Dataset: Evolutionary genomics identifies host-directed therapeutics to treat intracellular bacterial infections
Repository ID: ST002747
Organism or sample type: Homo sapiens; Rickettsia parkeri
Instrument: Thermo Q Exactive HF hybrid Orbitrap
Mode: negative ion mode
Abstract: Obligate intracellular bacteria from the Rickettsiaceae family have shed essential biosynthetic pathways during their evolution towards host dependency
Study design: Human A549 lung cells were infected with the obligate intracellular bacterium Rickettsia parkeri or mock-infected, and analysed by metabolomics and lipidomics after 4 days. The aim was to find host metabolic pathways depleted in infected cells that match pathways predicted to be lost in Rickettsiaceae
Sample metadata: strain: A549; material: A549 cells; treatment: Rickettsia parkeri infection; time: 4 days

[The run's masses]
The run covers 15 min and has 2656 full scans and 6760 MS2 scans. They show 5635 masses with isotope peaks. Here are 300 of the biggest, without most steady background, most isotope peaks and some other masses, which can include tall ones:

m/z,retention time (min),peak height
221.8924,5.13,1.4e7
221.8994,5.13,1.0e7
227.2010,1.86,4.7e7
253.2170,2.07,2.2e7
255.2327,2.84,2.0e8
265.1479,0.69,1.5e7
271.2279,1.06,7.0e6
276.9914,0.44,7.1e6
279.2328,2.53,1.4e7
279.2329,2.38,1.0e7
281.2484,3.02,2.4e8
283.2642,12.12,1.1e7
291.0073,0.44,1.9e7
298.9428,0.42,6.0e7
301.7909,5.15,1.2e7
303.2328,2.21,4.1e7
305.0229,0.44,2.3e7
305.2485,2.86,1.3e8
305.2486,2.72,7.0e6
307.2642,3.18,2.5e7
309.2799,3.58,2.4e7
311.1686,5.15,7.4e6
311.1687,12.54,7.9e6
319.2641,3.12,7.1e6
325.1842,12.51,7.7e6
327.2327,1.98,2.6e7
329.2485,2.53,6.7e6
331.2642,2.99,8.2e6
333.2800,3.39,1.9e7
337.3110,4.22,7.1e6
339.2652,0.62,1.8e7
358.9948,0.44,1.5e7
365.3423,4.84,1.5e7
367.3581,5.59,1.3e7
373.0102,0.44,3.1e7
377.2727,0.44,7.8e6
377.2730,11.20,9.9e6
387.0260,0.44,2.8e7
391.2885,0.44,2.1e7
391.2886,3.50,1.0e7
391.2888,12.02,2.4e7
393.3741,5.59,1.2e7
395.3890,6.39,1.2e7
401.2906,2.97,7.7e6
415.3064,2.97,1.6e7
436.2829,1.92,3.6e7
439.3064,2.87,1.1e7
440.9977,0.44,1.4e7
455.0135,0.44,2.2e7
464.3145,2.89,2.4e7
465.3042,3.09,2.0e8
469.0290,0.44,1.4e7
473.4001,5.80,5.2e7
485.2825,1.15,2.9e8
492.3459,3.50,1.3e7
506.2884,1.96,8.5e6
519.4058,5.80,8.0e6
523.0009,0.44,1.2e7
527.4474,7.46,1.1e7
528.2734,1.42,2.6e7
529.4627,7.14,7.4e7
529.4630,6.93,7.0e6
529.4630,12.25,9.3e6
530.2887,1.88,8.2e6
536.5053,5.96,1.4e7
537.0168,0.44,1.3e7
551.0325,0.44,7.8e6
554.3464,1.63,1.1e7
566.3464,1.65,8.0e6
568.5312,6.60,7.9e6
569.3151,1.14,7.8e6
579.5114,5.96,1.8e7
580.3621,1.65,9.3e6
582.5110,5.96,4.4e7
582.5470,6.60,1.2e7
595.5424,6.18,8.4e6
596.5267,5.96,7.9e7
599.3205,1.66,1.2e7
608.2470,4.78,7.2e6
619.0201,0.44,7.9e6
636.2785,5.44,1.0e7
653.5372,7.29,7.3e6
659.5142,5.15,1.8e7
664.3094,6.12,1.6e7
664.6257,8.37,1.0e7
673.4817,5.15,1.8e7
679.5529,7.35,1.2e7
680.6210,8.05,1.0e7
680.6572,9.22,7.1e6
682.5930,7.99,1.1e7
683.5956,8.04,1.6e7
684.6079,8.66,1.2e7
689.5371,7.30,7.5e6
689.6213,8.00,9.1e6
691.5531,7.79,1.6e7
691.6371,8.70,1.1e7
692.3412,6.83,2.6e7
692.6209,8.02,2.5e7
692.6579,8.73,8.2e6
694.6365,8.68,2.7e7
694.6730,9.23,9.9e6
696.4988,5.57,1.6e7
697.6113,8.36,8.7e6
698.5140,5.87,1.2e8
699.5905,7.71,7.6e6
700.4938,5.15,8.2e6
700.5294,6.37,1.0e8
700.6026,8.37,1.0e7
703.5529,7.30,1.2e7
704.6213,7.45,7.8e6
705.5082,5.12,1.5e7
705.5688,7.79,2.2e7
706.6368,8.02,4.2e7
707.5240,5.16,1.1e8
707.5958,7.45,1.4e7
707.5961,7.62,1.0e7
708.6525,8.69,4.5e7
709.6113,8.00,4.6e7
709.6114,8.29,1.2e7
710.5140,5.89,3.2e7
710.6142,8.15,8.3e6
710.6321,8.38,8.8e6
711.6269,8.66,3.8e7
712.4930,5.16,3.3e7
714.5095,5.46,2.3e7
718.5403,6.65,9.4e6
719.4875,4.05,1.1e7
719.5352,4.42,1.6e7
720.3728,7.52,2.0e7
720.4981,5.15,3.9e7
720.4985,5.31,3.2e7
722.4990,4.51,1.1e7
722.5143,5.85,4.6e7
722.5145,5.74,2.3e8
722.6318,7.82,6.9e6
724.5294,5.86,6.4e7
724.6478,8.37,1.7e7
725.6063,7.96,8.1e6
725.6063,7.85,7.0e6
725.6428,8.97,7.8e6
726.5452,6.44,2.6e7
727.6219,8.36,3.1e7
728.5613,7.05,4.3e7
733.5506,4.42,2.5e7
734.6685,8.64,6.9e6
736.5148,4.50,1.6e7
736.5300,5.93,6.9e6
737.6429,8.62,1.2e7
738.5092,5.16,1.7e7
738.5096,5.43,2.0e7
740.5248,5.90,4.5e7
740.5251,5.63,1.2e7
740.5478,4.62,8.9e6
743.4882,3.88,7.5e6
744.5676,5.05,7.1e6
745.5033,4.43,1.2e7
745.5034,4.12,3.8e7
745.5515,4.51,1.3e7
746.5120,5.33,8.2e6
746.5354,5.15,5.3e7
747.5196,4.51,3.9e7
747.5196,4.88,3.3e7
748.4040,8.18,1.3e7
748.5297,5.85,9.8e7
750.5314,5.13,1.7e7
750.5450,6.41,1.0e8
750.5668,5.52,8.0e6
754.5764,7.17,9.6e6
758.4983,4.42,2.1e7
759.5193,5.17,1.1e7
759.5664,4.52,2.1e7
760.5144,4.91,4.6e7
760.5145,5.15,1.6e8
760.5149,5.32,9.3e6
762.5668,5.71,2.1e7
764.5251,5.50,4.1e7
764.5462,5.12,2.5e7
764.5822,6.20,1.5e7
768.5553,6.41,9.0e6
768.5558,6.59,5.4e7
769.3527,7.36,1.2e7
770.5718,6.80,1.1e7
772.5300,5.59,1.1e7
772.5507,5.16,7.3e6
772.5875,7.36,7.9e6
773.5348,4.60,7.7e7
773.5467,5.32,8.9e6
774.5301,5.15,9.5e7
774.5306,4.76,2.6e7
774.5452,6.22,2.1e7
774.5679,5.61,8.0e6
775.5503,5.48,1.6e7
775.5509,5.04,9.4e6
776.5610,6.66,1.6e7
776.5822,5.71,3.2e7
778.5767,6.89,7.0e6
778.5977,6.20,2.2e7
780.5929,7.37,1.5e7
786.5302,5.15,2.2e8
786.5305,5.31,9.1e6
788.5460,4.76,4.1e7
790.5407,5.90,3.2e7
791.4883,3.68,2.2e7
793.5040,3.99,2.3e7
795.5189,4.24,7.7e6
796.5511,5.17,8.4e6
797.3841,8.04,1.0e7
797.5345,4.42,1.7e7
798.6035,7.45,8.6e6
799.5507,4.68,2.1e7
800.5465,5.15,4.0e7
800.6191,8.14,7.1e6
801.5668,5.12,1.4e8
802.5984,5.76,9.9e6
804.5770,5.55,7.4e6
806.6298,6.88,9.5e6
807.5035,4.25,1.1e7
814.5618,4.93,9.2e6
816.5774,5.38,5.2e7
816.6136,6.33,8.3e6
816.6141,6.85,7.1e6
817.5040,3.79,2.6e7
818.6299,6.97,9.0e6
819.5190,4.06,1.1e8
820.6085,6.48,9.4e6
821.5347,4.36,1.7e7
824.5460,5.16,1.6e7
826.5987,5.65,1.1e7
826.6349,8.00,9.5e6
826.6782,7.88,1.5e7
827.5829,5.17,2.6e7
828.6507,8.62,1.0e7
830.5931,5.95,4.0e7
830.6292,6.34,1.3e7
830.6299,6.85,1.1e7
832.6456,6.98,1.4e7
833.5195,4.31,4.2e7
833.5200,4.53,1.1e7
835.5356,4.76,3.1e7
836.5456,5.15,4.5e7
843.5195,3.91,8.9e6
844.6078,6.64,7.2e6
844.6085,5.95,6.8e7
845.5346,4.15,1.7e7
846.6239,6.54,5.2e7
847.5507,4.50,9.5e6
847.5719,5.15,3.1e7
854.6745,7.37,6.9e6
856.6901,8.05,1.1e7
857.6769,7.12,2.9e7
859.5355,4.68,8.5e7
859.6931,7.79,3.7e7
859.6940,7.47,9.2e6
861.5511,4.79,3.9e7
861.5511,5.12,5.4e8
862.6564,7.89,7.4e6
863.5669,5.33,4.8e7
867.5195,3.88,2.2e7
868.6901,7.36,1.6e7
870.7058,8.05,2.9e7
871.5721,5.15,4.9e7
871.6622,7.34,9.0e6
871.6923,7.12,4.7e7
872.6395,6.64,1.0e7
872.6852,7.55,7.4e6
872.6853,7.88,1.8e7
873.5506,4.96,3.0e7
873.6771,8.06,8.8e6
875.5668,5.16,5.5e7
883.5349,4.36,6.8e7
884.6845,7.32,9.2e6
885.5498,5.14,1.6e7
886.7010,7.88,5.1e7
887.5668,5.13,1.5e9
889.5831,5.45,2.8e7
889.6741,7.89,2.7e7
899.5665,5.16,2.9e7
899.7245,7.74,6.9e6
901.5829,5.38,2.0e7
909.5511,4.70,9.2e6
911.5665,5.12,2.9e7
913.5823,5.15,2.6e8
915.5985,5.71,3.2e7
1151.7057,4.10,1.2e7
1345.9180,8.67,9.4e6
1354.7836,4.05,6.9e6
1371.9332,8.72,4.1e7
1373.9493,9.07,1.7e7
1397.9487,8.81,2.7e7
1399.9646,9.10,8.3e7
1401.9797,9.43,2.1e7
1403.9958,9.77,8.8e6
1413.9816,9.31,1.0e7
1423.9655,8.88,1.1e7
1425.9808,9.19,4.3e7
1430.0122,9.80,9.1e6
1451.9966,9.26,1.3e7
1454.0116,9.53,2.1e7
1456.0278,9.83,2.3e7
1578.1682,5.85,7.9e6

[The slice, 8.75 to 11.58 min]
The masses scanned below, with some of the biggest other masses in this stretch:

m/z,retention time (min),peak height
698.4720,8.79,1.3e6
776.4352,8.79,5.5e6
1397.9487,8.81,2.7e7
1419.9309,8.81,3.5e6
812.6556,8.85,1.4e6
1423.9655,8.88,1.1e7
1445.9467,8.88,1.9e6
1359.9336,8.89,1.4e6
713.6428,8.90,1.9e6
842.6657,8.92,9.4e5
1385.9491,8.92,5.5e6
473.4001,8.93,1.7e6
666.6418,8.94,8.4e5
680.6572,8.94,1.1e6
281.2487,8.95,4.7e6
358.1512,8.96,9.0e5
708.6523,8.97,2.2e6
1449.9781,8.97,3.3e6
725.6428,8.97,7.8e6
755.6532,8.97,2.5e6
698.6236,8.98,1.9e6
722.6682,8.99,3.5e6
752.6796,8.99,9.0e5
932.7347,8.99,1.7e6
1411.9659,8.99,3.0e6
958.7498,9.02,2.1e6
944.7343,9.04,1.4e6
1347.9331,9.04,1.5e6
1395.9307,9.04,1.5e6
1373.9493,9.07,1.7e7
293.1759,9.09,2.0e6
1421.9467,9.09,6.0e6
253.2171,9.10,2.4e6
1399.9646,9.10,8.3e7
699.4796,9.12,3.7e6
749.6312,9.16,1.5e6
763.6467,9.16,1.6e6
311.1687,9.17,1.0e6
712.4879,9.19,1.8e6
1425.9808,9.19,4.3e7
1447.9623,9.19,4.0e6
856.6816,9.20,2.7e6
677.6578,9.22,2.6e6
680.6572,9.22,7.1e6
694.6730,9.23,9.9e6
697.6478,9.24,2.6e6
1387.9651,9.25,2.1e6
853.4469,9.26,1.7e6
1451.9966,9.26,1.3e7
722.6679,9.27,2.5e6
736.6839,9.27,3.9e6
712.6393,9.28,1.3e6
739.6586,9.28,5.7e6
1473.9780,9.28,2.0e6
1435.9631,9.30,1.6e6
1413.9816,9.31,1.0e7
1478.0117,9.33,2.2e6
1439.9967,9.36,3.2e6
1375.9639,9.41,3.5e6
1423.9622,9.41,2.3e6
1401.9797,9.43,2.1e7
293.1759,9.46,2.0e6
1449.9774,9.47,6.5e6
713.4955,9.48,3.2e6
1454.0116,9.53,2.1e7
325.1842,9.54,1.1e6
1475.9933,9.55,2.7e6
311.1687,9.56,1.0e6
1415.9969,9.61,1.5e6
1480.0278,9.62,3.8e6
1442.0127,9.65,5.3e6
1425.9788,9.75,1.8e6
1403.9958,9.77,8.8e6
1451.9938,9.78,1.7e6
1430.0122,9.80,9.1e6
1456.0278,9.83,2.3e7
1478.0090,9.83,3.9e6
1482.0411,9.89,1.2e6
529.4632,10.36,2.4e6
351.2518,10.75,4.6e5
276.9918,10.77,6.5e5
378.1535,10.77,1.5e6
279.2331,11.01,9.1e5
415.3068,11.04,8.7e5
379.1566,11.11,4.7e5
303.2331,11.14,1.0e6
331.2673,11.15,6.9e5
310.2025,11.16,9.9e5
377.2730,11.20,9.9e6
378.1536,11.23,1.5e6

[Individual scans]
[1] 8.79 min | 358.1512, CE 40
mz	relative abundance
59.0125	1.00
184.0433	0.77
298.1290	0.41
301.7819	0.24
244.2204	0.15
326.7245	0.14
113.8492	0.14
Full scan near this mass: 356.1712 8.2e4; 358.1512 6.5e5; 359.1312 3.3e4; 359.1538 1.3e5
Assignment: Best ion formula, uncertain: C16H24NO8-. Some main peaks are unassigned, so the spectrum may be mixed.

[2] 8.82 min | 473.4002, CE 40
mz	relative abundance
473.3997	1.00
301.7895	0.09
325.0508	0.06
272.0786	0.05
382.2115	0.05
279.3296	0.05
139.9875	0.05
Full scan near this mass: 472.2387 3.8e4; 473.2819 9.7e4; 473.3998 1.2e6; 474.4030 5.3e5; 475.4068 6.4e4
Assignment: Best ion formula, uncertain: C31H53O3-. This scan alone may not settle the call.

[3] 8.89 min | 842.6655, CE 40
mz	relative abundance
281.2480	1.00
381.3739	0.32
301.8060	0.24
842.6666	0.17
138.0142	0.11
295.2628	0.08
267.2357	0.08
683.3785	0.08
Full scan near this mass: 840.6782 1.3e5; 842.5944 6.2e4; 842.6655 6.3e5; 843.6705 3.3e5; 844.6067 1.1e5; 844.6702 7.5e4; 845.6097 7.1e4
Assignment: Likely formula C48H94NO8P ([M-H]-, ion C48H93NO8P-). Confidence 0.86. Likely class: Glycerophospholipids.
Peaks: 281.2480 C18H33O2-; 295.2628 C19H35O2-; 381.3739 C25H49O2-; 842.6666 precursor

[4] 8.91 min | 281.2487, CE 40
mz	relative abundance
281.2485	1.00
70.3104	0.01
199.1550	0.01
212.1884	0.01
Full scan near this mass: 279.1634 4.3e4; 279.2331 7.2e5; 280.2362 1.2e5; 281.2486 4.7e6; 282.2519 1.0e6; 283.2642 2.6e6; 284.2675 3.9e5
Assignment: Best ion formula, uncertain: C18H33O2-. This scan alone may not settle the call.

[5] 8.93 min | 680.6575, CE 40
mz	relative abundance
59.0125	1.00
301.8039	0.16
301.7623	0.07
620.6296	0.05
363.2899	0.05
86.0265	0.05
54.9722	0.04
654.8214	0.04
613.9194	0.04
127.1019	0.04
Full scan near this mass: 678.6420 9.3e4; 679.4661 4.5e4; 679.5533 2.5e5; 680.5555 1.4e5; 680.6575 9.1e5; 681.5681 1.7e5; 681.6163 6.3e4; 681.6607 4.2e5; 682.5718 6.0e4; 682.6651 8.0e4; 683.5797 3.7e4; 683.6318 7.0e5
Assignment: Best ion formula, uncertain: C43H86NO4-. This scan alone may not settle the call.

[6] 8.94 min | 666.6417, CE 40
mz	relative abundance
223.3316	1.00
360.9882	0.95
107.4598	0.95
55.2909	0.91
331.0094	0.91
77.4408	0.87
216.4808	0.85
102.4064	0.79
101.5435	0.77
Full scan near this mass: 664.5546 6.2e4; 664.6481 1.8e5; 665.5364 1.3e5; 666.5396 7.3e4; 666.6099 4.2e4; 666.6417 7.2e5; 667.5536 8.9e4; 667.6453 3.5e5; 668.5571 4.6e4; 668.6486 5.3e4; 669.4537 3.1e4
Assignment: Best ion formula, uncertain: C42H84NO4-. This scan alone may not settle the call. Some main peaks are unassigned, so the spectrum may be mixed.

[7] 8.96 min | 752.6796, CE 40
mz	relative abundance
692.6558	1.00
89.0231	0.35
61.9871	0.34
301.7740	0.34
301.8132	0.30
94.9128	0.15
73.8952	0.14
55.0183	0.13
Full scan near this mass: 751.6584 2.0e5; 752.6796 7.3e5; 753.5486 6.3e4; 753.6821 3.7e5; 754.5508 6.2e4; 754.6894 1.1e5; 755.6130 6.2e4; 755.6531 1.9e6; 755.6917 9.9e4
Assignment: Best ion formula, uncertain: C46H90NO6-.

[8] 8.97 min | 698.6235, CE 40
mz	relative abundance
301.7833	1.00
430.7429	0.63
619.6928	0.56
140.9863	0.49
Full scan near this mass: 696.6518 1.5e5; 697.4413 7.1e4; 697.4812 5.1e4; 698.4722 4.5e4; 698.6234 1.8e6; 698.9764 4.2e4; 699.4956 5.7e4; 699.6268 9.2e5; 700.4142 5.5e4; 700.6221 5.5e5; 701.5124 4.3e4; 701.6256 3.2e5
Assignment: Likely inorganic or metal-containing ion. Confidence 0.65.

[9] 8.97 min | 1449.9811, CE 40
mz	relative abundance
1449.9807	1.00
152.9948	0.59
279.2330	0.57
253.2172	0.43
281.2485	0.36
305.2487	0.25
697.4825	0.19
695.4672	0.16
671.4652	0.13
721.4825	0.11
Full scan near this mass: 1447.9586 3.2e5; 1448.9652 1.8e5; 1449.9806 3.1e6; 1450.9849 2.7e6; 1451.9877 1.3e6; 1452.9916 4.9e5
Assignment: Best ion formula, uncertain: C81H143O17P2-. Confidence 0.72. Likely class: Glycerophospholipids.
Peaks: 152.9948 C3H6O5P-; 253.2172 C16H29O2-; 279.2330 C18H31O2-; 281.2485 C18H33O2-; 305.2487 C20H33O2-; 1449.9807 precursor

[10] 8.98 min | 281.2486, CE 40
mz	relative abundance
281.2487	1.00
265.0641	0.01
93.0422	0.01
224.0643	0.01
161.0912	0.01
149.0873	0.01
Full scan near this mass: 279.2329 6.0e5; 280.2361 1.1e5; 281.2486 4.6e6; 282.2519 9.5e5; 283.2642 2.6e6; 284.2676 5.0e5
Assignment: Best ion formula, uncertain: C18H33O2-. Possibly formed in the source.

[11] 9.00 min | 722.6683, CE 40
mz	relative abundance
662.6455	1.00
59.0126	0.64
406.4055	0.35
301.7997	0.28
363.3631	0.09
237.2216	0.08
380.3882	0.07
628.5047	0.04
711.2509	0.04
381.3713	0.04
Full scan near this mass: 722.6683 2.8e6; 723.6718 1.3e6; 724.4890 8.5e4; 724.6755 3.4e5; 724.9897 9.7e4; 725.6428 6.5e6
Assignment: Ion formula C45H88NO5-; adduct and structure open. Confidence 1.00. Likely class: Sphingolipids.
Peaks: 237.2216 C16H29O-; 363.3631 C25H47O-; 380.3882 C25H50NO-; 406.4055 C27H52NO-; 662.6455 C43H84NO3- (loss of C2H4O2)

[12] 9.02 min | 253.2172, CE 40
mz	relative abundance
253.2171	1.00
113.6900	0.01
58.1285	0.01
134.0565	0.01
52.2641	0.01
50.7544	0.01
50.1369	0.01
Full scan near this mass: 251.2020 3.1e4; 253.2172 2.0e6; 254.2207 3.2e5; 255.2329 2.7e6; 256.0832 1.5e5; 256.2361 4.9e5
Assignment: Best ion formula, uncertain: C16H29O2-. This scan alone may not settle the call.

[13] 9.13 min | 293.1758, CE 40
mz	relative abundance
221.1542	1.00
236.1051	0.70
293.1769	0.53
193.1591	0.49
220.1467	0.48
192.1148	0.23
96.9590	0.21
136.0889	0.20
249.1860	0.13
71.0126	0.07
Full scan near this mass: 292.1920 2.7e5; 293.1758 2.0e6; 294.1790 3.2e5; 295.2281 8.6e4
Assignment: The ion is best explained as C17H25O4-.
Peaks: 136.0889 C9H12O-•; 192.1148 C12H16O2-•; 193.1591 C13H21O- (loss of C4H4O3); 220.1467 C14H20O2-•; 221.1542 C14H21O2- (loss of C3H4O2); 236.1051 C13H16O4-•; 249.1860 C16H25O2- (loss of CO2); 293.1769 precursor

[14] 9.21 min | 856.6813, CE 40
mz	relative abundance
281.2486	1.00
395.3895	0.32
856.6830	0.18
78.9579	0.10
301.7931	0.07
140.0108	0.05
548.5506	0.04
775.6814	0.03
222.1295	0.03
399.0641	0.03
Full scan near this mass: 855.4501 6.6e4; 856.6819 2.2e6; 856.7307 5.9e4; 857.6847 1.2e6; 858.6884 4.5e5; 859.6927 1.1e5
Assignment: The fragments point to phosphatidylethanolamine: PE 18:1_26:0, C49H96NO8P, [M-H]-.
Peaks: 140.0108 C2H7NO4P-; 281.2486 C18H33O2-; 395.3895 C26H51O2-; 856.6830 precursor

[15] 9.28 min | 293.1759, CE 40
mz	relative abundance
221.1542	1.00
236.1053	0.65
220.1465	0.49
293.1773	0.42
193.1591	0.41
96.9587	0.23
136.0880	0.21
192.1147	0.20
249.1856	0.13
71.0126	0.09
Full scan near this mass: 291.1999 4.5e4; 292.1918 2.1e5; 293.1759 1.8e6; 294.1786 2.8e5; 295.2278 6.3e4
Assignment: Formula only (level 4): ion C17H25O4-; adduct uncertain.
Peaks: 192.1147 C12H16O2-•; 193.1591 C13H21O- (loss of C4H4O3); 220.1465 C14H20O2-•; 221.1542 C14H21O2- (loss of C3H4O2); 236.1053 C13H16O4-•; 249.1856 C16H25O2- (loss of CO2); 293.1773 precursor

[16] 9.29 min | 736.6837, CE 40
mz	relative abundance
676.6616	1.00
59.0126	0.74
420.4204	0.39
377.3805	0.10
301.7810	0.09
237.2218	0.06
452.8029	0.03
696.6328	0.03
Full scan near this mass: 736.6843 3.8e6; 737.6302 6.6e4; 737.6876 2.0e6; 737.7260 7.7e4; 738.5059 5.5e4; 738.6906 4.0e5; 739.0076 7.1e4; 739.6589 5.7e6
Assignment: Ion formula C46H90NO5-; adduct and structure open. Confidence 1.00.
Peaks: 237.2218 C16H29O-; 420.4204 C28H54NO-; 676.6616 C44H86NO3- (loss of C2H4O2)

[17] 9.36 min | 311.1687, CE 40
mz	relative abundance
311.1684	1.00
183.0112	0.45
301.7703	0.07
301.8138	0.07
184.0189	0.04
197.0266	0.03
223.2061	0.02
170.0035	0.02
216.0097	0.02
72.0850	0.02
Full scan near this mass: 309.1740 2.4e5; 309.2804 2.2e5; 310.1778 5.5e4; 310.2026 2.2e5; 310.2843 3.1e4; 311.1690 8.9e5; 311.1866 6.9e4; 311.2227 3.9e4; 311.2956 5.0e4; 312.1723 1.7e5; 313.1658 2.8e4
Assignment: Likely formula C17H28O3S ([M-H]-, ion C17H27O3S-). Confidence 0.95. Likely class: Benzene and substituted derivatives.
Candidates for C17H28O3S [M-H]-, with the chance of each: 4-undecan-3-ylbenzenesulfonic acid, CCCCCCCCC(CC)c1ccc(S(=O)(=O)O)cc1 (13%); 4-undecan-6-ylbenzenesulfonic acid, CCCCCC(CCCCC)c1ccc(S(=O)(=O)O)cc1 (11%); C11-LAS, CCCCCCC(CCCC)c1ccc(S(=O)(=O)O)cc1 (7%); 4-undecan-2-ylbenzenesulfonic acid, CCCCCCCCCC(C)c1ccc(S(=O)(=O)O)cc1 (7%); none of these (62%)
Peaks: 183.0112 C8H7O3S- (loss of C9H20); 197.0266 C9H9O3S- (loss of C8H18); 223.2061 C15H27O- (loss of C2O2S); 311.1684 precursor

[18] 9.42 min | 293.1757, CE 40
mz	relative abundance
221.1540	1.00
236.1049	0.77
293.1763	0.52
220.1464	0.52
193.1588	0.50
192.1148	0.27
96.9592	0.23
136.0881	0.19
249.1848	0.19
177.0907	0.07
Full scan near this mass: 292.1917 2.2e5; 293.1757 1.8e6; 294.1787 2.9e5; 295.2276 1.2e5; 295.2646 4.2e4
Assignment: Level 4: C17H25O4-.
Peaks: 192.1148 C12H16O2-•; 193.1588 C13H21O- (loss of C4H4O3); 220.1464 C14H20O2-•; 221.1540 C14H21O2- (loss of C3H4O2); 236.1049 C13H16O4-•; 249.1848 C16H25O2- (loss of CO2); 293.1763 precursor

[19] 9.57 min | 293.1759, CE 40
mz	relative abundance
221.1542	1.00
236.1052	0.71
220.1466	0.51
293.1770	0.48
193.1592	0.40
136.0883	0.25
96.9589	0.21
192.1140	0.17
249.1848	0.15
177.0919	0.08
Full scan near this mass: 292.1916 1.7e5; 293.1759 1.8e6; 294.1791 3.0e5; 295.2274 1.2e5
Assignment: Precursor ion composition C17H25O4-; no structure assigned.
Peaks: 136.0883 C9H12O-•; 177.0919 C11H13O2- (loss of C6H12O2); 193.1592 C13H21O- (loss of C4H4O3); 220.1466 C14H20O2-•; 221.1542 C14H21O2- (loss of C3H4O2); 236.1052 C13H16O4-•; 249.1848 C16H25O2- (loss of CO2); 293.1770 precursor

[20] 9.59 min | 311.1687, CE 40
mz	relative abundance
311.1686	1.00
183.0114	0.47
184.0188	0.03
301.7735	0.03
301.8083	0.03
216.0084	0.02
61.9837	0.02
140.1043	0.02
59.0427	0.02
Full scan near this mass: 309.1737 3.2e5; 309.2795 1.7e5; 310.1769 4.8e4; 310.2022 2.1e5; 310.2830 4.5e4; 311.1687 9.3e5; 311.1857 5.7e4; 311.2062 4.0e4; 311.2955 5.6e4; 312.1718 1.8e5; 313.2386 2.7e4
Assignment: Likely formula C17H28O3S ([M-H]-, ion C17H27O3S-). Confidence 0.96. Likely class: Benzene and substituted derivatives.
Candidates for C17H28O3S [M-H]-, with the chance of each: 4-undecan-3-ylbenzenesulfonic acid, CCCCCCCCC(CC)c1ccc(S(=O)(=O)O)cc1 (13%); 4-undecan-6-ylbenzenesulfonic acid, CCCCCC(CCCCC)c1ccc(S(=O)(=O)O)cc1 (11%); C11-LAS, CCCCCCC(CCCC)c1ccc(S(=O)(=O)O)cc1 (7%); 4-undecan-2-ylbenzenesulfonic acid, CCCCCCCCCC(C)c1ccc(S(=O)(=O)O)cc1 (7%); none of these (62%)
Peaks: 183.0114 C8H7O3S- (loss of C9H20); 311.1686 precursor

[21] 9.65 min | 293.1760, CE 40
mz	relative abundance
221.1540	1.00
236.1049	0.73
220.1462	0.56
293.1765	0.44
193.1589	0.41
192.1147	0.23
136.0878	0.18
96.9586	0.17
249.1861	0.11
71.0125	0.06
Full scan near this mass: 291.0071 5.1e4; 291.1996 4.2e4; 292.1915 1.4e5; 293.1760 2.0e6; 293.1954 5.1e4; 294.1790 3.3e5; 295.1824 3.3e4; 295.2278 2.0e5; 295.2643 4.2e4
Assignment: Precursor ion composition C17H25O4-; no structure assigned.
Peaks: 192.1147 C12H16O2-•; 193.1589 C13H21O- (loss of C4H4O3); 220.1462 C14H20O2-•; 221.1540 C14H21O2- (loss of C3H4O2); 236.1049 C13H16O4-•; 249.1861 C16H25O2- (loss of CO2); 293.1765 precursor

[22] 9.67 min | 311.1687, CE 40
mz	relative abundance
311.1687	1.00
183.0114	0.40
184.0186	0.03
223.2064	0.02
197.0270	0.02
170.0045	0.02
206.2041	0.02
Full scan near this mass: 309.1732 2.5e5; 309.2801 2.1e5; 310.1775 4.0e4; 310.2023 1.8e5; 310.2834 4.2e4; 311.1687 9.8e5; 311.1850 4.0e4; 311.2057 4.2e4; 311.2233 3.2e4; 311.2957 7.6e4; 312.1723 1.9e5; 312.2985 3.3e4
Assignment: Likely formula C17H28O3S ([M-H]-, ion C17H27O3S-). Confidence 0.99. Likely class: Benzene and substituted derivatives.
Candidates for C17H28O3S [M-H]-, with the chance of each: 4-undecan-3-ylbenzenesulfonic acid, CCCCCCCCC(CC)c1ccc(S(=O)(=O)O)cc1 (13%); 4-undecan-6-ylbenzenesulfonic acid, CCCCCC(CCCCC)c1ccc(S(=O)(=O)O)cc1 (11%); C11-LAS, CCCCCCC(CCCC)c1ccc(S(=O)(=O)O)cc1 (7%); 4-undecan-2-ylbenzenesulfonic acid, CCCCCCCCCC(C)c1ccc(S(=O)(=O)O)cc1 (7%); none of these (62%)
Peaks: 183.0114 C8H7O3S- (loss of C9H20); 197.0270 C9H9O3S- (loss of C8H18); 223.2064 C15H27O- (loss of C2O2S); 311.1687 precursor

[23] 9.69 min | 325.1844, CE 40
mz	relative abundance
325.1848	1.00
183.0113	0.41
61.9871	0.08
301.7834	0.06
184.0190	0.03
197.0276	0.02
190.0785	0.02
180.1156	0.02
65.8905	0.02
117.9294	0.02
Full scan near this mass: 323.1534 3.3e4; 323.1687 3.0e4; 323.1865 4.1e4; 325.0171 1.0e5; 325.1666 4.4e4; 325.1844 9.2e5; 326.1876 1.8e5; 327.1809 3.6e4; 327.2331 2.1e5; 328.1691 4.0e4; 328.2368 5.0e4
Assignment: Ion formula C18H29O3S-; adduct and structure open. Confidence 1.00. Likely class: Benzene and substituted derivatives.
Peaks: 183.0113 C8H7O3S- (loss of C10H22); 197.0276 C9H9O3S- (loss of C9H20); 325.1848 precursor

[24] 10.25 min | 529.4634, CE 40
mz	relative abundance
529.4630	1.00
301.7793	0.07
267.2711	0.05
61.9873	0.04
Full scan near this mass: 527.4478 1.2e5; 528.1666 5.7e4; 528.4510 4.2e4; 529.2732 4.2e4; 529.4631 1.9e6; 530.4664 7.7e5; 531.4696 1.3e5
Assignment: Best ion formula, uncertain: C35H61O3-. This scan alone may not settle the call.

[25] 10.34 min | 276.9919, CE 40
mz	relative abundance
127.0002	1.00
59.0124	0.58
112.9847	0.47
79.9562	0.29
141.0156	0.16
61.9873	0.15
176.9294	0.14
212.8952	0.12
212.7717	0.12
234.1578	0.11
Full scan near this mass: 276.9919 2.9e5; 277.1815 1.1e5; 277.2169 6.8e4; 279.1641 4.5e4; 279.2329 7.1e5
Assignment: Reads as magnesium adduct ion (MgC15H6O2Cl-). Confidence 0.59.

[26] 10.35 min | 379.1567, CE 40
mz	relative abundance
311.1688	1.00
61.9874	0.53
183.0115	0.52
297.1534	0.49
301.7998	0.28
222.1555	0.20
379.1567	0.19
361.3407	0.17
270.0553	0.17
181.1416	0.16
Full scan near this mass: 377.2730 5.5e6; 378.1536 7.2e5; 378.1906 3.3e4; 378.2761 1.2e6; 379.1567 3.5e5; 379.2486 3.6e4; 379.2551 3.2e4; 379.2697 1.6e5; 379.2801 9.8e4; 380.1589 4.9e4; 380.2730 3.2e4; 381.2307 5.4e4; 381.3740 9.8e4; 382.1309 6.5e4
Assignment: Ion formula C18H28NaO5S-; adduct and structure open. Confidence 0.90. Likely class: Benzene and substituted derivatives. Another ion of the same compound would help confirm this.
Peaks: 183.0115 C8H7O3S- (loss of C10H21NaO2); 297.1534 C16H25O3S- (loss of C2H3NaO2); 311.1688 C17H27O3S- (loss of CHNaO2); 379.1567 precursor

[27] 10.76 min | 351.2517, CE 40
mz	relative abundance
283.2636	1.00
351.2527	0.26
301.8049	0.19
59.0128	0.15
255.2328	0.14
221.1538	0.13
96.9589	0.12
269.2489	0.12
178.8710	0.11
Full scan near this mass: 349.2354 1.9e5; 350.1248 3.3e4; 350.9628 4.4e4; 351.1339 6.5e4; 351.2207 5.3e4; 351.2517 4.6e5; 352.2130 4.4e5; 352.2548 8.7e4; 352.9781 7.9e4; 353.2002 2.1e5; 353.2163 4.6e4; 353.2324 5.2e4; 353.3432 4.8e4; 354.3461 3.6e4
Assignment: Best ion formula, uncertain: C19H36NaO4-. Another ion of the same compound would help confirm this. Confidence 0.56.
Peaks: 59.0128 C2H3O2-; 255.2328 C16H31O2- (loss of C3H5NaO2); 269.2489 C17H33O2- (loss of C2H3NaO2); 283.2636 C18H35O2- (loss of CHNaO2); 351.2527 precursor

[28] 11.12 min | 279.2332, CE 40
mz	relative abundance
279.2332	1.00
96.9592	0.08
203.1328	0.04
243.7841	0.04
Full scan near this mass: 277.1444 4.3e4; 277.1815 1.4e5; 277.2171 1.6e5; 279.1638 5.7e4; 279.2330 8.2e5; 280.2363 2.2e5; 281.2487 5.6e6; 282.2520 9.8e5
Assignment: Best ion formula, uncertain: C18H31O2-.

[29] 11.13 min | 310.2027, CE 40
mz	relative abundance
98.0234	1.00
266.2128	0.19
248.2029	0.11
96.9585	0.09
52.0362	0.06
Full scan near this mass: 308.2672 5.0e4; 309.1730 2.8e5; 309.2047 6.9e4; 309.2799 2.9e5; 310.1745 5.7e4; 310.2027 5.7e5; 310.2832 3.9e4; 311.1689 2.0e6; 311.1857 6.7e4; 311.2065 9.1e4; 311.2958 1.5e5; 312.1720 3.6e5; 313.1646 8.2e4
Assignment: Best ion formula, uncertain: C17H28NO4-. This scan alone may not settle the call.

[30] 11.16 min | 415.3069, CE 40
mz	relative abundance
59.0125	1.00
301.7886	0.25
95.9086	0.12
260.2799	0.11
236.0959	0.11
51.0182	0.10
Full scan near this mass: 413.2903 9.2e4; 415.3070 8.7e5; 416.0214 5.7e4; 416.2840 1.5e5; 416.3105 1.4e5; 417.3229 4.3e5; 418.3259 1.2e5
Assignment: Best ion formula, uncertain: C23H43O6-. This scan alone may not settle the call.

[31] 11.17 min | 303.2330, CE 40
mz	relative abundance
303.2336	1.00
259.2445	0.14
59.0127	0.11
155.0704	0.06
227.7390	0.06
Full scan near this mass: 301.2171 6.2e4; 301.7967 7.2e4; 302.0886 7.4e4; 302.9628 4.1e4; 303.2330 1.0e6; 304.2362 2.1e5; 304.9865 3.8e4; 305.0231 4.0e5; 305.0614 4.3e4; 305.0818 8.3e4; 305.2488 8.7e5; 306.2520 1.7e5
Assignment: Best ion formula, uncertain: C20H31O2-.

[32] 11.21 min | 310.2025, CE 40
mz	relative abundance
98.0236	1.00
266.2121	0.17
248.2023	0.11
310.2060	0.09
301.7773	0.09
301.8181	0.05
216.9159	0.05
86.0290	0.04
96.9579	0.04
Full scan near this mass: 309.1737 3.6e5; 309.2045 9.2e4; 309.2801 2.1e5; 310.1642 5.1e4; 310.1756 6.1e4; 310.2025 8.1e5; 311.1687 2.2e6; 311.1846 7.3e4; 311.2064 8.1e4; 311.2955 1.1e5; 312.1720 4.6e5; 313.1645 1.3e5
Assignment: Best ion formula, uncertain: C17H28NO4-. This scan alone may not settle the call.

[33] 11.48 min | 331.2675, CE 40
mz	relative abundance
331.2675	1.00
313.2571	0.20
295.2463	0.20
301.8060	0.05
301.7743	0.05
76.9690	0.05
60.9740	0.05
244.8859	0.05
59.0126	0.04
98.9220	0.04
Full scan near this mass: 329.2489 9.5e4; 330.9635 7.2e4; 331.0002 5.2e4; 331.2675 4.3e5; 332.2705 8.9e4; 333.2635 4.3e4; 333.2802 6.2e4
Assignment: Tentative formulas, best first: C19H39O2S-, score 0.71. Top candidate: [M-H]- of C19H40O2S. Under C19H39O2S-: assigned product ions: 313.2571 C19H37OS-, 295.2463 C19H35S-. Mass differences fit H2O to 313.2571, 2 H2O to 295.2463.

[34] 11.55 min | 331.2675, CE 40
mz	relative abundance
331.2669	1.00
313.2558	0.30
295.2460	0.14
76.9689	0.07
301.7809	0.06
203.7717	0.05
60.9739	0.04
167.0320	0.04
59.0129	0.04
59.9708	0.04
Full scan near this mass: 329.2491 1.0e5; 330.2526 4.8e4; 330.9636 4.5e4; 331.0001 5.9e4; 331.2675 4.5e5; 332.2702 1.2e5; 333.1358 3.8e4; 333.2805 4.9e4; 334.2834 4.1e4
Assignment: Tentative formulas, best first: C19H39O2S-, score 0.47. Mass differences fit H2O to 313.2558, 2 H2O to 295.2460.

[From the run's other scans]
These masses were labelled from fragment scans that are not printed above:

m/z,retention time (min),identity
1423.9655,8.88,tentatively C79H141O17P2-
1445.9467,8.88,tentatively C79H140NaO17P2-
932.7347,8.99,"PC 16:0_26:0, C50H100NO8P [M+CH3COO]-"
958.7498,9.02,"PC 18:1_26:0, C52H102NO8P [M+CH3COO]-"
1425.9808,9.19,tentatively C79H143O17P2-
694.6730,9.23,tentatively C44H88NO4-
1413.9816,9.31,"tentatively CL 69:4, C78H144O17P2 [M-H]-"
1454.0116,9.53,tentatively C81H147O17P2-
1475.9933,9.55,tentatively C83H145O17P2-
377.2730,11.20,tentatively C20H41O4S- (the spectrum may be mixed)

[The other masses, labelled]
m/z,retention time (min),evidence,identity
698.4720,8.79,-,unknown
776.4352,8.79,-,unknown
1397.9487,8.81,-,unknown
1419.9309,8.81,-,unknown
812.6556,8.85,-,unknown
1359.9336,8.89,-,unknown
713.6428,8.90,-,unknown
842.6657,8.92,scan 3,probably C48H94NO8P [M-H]-
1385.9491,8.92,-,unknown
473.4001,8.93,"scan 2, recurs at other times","tentatively C31H53O3- (perhaps background, or a peak's tail)"
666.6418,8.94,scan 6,tentatively C42H84NO4- (the spectrum may be mixed)
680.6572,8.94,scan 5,tentatively C43H86NO4-
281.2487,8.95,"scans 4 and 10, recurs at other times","tentatively C18H33O2- (perhaps background, or a peak's tail)"
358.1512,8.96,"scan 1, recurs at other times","tentatively C16H24NO8- (the spectrum may be mixed) (perhaps background, or a peak's tail)"
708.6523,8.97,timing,probably [M+HCOO]- of the molecule that gives 722.6682 (C43H85NO3)
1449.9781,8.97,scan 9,tentatively C81H143O17P2-
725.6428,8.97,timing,probably [M+NO3]- of the molecule that gives 722.6682 (C43H85NO3)
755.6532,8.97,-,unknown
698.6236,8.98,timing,probably [M+Cl]- of the molecule that gives 722.6682 (C43H85NO3)
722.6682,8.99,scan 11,"C45H88NO5-, which with 708.6523, 698.6236 and 725.6428 fits [M+CH3COO]- of C43H85NO3"
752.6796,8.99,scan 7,tentatively C46H90NO6-
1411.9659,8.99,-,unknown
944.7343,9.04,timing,probably [M+HCOO]- of the molecule that gives 958.7498 (PC 18:1_26:0)
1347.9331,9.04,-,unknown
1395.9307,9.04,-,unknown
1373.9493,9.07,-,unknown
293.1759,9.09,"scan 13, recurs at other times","C17H25O4- (perhaps background, or a peak's tail)"
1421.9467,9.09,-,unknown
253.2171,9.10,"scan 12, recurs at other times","tentatively C16H29O2- (perhaps background, or a peak's tail)"
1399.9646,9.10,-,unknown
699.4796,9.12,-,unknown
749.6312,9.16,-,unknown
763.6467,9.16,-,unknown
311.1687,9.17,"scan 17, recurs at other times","probably C17H28O3S [M-H]- (perhaps background, or a peak's tail)"
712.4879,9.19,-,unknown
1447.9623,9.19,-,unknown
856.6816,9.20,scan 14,"PE 18:1_26:0, C49H96NO8P [M-H]-"
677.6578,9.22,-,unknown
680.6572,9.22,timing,probably [M+HCOO]- of the molecule that gives 694.6730 (tentatively C42H85NO2)
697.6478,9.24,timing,probably [M+NO3]- of the molecule that gives 694.6730 (tentatively C42H85NO2)
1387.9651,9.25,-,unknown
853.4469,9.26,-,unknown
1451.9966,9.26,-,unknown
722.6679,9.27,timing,probably [M+HCOO]- of the molecule that gives 736.6839 (C44H87NO3)
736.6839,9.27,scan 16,"C46H90NO5-, which with 722.6679, 712.6393 and 739.6586 fits [M+CH3COO]- of C44H87NO3"
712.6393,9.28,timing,probably [M+Cl]- of the molecule that gives 736.6839 (C44H87NO3)
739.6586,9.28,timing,probably [M+NO3]- of the molecule that gives 736.6839 (C44H87NO3)
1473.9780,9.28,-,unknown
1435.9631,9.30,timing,probably [M+Na-2H]- of the molecule that gives 1413.9816 (tentatively CL 69:4)
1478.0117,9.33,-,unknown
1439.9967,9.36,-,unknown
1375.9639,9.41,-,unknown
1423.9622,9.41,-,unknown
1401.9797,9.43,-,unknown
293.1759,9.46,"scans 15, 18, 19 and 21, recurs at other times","C17H25O4- (perhaps background, or a peak's tail)"
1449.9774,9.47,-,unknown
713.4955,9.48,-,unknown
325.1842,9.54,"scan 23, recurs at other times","C18H29O3S- (perhaps background, or a peak's tail)"
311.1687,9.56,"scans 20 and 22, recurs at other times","probably C17H28O3S [M-H]- (perhaps background, or a peak's tail)"
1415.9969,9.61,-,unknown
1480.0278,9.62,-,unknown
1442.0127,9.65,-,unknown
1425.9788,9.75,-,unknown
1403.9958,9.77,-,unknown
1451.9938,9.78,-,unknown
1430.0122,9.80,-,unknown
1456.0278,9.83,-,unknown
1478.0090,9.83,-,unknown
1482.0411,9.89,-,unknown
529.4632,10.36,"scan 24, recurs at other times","tentatively C35H61O3- (perhaps background, or a peak's tail)"
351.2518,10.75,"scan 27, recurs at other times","tentatively C19H36NaO4- (perhaps background, or a peak's tail)"
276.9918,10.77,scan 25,probably a magnesium adduct ion
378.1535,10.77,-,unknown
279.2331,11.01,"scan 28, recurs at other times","tentatively C18H31O2- (perhaps background, or a peak's tail)"
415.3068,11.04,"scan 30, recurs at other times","tentatively C23H43O6- (perhaps background, or a peak's tail)"
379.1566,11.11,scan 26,probably C18H28NaO5S-
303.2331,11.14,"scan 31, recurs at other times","tentatively C20H31O2- (perhaps background, or a peak's tail)"
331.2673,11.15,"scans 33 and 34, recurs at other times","unknown (perhaps background, or a peak's tail)"
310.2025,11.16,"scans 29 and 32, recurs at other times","tentatively C17H28NO4- (perhaps background, or a peak's tail)"
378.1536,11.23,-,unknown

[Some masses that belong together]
- At 8.99 min, 4 masses probably come from one molecule, C43H85NO3: 722.6682 [M+CH3COO]-, 708.6523 [M+HCOO]-, 698.6236 [M+Cl]- and 725.6428 [M+NO3]-.
- At 9.02 min, 2 masses probably come from one molecule, PC 18:1_26:0 (C52H102NO8P): 958.7498 [M+CH3COO]- and 944.7343 [M+HCOO]-.
- At 9.23 min, 3 masses probably come from one molecule, C42H85NO2: 694.6730 [M+CH3COO]-, 680.6572 [M+HCOO]- and 697.6478 [M+NO3]-.
- At 9.27 min, 4 masses probably come from one molecule, C44H87NO3: 736.6839 [M+CH3COO]-, 722.6679 [M+HCOO]-, 712.6393 [M+Cl]- and 739.6586 [M+NO3]-.
- At 9.31 min, 2 masses probably come from one molecule, tentatively CL 69:4 (C78H144O17P2): 1413.9816 [M-H]- and 1435.9631 [M+Na-2H]-.